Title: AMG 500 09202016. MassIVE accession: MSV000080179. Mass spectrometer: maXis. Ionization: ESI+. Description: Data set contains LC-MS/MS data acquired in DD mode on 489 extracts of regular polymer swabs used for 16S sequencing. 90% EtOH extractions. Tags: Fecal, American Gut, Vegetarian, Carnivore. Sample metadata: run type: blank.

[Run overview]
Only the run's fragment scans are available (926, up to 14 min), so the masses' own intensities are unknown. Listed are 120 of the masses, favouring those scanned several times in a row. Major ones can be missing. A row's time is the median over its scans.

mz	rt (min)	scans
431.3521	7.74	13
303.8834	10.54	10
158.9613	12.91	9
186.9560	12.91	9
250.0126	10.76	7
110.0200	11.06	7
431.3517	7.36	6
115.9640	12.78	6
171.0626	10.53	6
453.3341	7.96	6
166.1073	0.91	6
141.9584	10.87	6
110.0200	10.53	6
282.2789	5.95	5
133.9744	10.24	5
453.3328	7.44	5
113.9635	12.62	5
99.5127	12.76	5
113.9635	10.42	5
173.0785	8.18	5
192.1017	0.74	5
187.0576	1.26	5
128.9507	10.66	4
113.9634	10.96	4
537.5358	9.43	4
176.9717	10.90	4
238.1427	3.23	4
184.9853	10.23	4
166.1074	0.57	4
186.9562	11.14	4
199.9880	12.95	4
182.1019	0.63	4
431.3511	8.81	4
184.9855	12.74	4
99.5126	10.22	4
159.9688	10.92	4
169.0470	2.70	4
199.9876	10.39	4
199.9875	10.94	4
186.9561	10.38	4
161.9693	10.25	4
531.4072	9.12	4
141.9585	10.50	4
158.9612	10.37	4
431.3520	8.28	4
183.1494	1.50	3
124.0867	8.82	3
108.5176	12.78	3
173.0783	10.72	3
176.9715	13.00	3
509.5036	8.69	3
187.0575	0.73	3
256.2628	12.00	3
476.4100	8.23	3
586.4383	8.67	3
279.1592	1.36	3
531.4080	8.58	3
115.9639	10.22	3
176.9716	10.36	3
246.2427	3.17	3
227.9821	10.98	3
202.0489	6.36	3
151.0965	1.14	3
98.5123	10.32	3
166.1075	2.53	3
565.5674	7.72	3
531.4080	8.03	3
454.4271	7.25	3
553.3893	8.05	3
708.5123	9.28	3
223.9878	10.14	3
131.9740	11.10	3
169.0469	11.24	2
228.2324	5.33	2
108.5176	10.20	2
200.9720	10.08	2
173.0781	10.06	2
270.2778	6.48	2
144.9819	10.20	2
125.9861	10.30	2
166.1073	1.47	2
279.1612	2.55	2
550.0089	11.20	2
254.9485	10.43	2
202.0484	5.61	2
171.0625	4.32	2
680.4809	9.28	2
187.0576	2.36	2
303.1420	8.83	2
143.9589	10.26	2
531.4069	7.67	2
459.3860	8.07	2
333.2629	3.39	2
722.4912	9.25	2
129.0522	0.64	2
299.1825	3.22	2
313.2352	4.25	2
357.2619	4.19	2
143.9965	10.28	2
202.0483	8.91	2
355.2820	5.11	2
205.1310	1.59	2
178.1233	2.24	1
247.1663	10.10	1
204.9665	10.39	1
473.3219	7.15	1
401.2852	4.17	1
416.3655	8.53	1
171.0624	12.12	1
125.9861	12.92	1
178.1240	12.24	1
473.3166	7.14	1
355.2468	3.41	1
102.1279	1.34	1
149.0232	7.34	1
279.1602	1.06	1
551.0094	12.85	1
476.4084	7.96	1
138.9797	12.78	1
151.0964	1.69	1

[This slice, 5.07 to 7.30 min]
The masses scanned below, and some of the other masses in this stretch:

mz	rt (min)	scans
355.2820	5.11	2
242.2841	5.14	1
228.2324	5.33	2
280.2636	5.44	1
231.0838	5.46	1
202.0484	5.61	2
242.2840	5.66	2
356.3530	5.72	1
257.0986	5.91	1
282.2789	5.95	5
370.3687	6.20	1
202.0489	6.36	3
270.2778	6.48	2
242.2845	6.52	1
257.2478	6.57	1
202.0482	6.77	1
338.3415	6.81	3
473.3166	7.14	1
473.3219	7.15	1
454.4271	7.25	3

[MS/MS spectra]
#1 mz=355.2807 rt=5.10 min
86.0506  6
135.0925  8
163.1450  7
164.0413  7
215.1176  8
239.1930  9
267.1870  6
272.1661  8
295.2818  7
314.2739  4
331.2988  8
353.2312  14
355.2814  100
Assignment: Ion formula probably C19H40NaO4+. This ion alone may not settle the call.

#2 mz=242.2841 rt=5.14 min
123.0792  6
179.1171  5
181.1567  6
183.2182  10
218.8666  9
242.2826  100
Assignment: Composition C16H36N+; not identified further.

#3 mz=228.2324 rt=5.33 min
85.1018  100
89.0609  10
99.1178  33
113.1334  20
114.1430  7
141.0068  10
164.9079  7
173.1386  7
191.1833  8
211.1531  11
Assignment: Composition C14H30NO+; not identified further. This scan alone may not settle the call.
Fragment ions:
- 113.1334: C8H17+
- 85.1018: C6H13+

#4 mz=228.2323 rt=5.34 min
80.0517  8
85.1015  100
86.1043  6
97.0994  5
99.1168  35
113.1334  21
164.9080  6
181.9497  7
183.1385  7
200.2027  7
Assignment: Composition C14H30NO+; not identified further.
Fragment ions:
- 113.1334: C8H17+
- 99.1168: C7H15+
- 85.1015: C6H13+

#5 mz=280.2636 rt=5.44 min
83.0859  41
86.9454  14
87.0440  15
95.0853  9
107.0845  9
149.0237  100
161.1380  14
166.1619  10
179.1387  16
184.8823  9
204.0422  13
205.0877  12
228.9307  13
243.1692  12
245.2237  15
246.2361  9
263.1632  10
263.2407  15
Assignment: Ion formula probably C18H34NO+. Much of the strong signal is not assigned to this ion.

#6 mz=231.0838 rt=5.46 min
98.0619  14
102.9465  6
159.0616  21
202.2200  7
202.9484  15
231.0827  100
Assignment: Ion formula probably C8H16NaO6+.

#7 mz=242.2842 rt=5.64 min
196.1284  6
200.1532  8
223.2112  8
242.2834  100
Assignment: Composition C16H36N+; not identified further.

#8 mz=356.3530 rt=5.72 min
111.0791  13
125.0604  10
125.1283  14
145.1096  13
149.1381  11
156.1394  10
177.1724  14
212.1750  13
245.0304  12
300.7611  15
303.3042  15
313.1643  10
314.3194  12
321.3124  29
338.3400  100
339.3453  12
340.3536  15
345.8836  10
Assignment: Composition C22H46NO2+; not identified further. This scan alone may not settle the call.

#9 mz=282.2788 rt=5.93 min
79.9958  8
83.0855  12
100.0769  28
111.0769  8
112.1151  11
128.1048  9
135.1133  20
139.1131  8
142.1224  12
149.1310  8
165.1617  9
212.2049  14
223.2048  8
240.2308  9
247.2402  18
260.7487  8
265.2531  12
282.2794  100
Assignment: Composition C18H36NO+; not identified further.

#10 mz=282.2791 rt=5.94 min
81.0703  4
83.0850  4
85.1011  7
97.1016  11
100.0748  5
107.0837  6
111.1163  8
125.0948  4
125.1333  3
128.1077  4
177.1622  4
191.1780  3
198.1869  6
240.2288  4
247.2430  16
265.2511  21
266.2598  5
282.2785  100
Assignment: A weak lead: FA 18:1 amide, C18H35NO, [M+H]+.
Fragment ions:
- 282.2785: precursor
- 265.2511: C18H33O+ loss of NH3
- 247.2430: C18H31+ loss of H2O + NH3
- 128.1077: C7H14NO+
- 125.1333: C9H17+
- 111.1163: C8H15+
- 100.0748: C5H10NO+
- 97.1016: C7H13+
- 85.1011: C6H13+
- 83.0850: C6H11+
- 81.0703: C6H9+

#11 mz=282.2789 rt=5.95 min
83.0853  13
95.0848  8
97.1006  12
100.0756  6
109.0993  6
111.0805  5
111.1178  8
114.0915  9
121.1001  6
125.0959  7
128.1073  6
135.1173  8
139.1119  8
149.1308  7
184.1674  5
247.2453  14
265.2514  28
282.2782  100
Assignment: A weak lead: FA 18:1 amide, C18H35NO, [M+H]+.
Fragment ions:
- 282.2782: precursor
- 265.2514: C18H33O+ loss of NH3
- 139.1119: C9H15O+
- 135.1173: C10H15+
- 128.1073: C7H14NO+
- 125.0959: C8H13O+
- 121.1001: C9H13+
- 114.0915: C6H12NO+
- 111.0805: C7H11O+
- 100.0756: C5H10NO+
- 97.1006: C7H13+
- 95.0848: C7H11+
- 83.0853: C6H11+

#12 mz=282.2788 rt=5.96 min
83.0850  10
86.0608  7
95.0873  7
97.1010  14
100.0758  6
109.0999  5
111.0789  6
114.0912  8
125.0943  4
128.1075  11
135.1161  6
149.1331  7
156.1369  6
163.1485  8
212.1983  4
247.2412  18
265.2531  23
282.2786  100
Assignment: A weak lead: FA 18:1 amide, C18H35NO, [M+H]+.
Fragment ions:
- 282.2786: precursor
- 265.2531: C18H33O+ loss of NH3
- 247.2412: C18H31+ loss of H2O + NH3
- 149.1331: C11H17+
- 135.1161: C10H15+
- 128.1075: C7H14NO+
- 114.0912: C6H12NO+
- 100.0758: C5H10NO+
- 97.1010: C7H13+
- 86.0608: C4H8NO+
- 83.0850: C6H11+

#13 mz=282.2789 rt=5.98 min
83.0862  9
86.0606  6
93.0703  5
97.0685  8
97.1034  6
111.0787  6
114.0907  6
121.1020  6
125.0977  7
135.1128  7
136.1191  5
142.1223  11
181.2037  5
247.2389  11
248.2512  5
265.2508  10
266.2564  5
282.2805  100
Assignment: Neutral losses: NH3 to 265.2508. No confident formula. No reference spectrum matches.

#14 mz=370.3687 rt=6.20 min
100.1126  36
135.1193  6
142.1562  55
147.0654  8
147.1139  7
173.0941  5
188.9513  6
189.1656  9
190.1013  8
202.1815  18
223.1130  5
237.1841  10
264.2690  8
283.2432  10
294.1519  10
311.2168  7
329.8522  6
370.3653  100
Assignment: Ion formula probably C23H48NO2+.

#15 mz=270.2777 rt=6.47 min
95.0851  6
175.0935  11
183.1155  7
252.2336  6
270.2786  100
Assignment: Ion formula probably C17H36NO+. This scan alone may not settle the call.

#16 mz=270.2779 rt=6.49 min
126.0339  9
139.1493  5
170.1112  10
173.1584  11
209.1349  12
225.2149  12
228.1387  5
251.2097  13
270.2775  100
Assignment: Ion formula probably C17H36NO+. This scan alone may not settle the call.

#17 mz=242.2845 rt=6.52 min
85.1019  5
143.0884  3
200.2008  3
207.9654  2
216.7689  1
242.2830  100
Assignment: Composition C16H36N+; not identified further.

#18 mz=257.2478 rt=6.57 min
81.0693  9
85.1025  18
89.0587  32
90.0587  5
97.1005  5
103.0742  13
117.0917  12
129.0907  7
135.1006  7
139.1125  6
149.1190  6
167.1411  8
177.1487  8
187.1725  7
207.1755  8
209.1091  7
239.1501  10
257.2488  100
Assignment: Likely formula C16H32O2 ([M+H]+, ion C16H33O2+).
Chance of each structure for C16H32O2 [M+H]+:
- 0.20 Methyl pentadecanoate, CCCCCCCCCCCCCCC(=O)OC
- 0.04 Ethyl myristate, CCCCCCCCCCCCCC(=O)OCC
- 0.76 something else
Fragment ions:
- 257.2488: precursor
- 139.1125: C9H15O+
- 129.0907: C7H13O2+
- 117.0917: C6H13O2+
- 103.0742: C5H11O2+
- 97.1005: C7H13+
- 81.0693: C6H9+

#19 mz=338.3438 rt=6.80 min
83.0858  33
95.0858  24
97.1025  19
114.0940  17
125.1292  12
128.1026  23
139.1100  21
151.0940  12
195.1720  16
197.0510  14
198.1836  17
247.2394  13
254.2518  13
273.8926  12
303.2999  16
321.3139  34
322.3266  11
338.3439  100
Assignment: Tentative formulas, best first: C22H44NO+ 0.41. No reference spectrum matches.

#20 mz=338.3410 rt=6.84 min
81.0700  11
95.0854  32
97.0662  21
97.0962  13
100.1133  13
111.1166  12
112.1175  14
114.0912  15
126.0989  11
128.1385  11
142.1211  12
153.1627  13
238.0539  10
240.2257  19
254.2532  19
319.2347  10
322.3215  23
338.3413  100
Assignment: Likely formula C22H43NO ([M+H]+, ion C22H44NO+).

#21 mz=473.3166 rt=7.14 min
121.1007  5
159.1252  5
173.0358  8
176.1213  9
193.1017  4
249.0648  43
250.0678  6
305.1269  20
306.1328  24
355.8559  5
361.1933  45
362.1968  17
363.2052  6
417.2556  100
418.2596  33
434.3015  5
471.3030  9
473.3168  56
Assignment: Neutral losses: C4H8 to 417.2556. Tentative formulas, best first: C31H41N2O2+ 0.18. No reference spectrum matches.

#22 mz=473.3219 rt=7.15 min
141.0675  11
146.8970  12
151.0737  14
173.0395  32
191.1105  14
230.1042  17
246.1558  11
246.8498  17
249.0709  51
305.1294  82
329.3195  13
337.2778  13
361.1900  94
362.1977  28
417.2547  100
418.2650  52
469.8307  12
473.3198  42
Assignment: Likely formula C29H45O3P ([M+H]+, ion C29H46O3P+).
Chance of each structure for C29H45O3P [M+H]+:
- 0.25 CC(C)(C)c1ccc(OP(C)(=O)Oc2ccc(C(C)(C)C)cc2C(C)(C)C)c(C(C)(C)C)c1
- 0.14 bis(2,4-ditert-butylphenyl) methyl phosphite, COP(Oc1ccc(C(C)(C)C)cc1C(C)(C)C)Oc1ccc(C(C)(C)C)cc1C(C)(C)C
- 0.11 Cc1cc(C(C)(C)C)c(OP(O)Oc2ccc(C(C)(C)C)cc2C(C)(C)C)c(C(C)(C)C)c1
- 0.50 something else
Fragment ions:
- 473.3198: precursor
- 418.2650: C25H39O3P+•
- 417.2547: C25H38O3P+ loss of C4H8
- 362.1977: C21H31O3P+•
- 361.1900: C21H30O3P+
- 329.3195: C24H41+
- 305.1294: C17H22O3P+
- 141.0675: C4H14O3P+

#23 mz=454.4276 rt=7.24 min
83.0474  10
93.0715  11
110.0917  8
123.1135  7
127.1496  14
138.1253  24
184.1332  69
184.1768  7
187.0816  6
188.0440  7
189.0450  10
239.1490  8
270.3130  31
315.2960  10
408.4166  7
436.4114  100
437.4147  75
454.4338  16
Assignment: Ion formula probably C28H56NO3+. This scan alone may not settle the call.

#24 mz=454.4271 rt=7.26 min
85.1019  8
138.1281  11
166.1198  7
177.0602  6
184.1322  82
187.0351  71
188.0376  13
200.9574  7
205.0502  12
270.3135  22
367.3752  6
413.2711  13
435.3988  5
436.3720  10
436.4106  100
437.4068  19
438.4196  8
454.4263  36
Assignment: Ion formula probably C28H56NO3+.

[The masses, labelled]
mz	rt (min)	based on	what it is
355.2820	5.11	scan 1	tentatively C19H40NaO4+
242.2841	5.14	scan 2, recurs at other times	probably C16H36N+ (perhaps background, or a peak's tail)
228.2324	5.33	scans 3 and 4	probably C14H30NO+
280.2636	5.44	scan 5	tentatively C18H34NO+ (the spectrum may be mixed)
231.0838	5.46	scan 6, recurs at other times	tentatively C8H16NaO6+ (perhaps background, or a peak's tail)
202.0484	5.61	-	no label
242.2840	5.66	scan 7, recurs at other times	probably C16H36N+ (perhaps background, or a peak's tail)
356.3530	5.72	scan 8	probably C22H46NO2+
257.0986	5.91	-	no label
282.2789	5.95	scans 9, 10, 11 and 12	tentatively FA 18:1 amide, C18H35NO [M+H]+, usually a lab contaminant
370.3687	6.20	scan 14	tentatively C23H48NO2+
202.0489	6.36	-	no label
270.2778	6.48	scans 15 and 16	tentatively C17H36NO+
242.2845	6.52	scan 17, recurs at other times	probably C16H36N+ (perhaps background, or a peak's tail)
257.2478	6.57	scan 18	probably C16H32O2 [M+H]+
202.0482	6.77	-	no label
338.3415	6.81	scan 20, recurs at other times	probably C22H43NO [M+H]+ (perhaps background, or a peak's tail)
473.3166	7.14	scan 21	no label
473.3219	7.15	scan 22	probably C29H45O3P [M+H]+
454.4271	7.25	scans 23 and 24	tentatively C28H56NO3+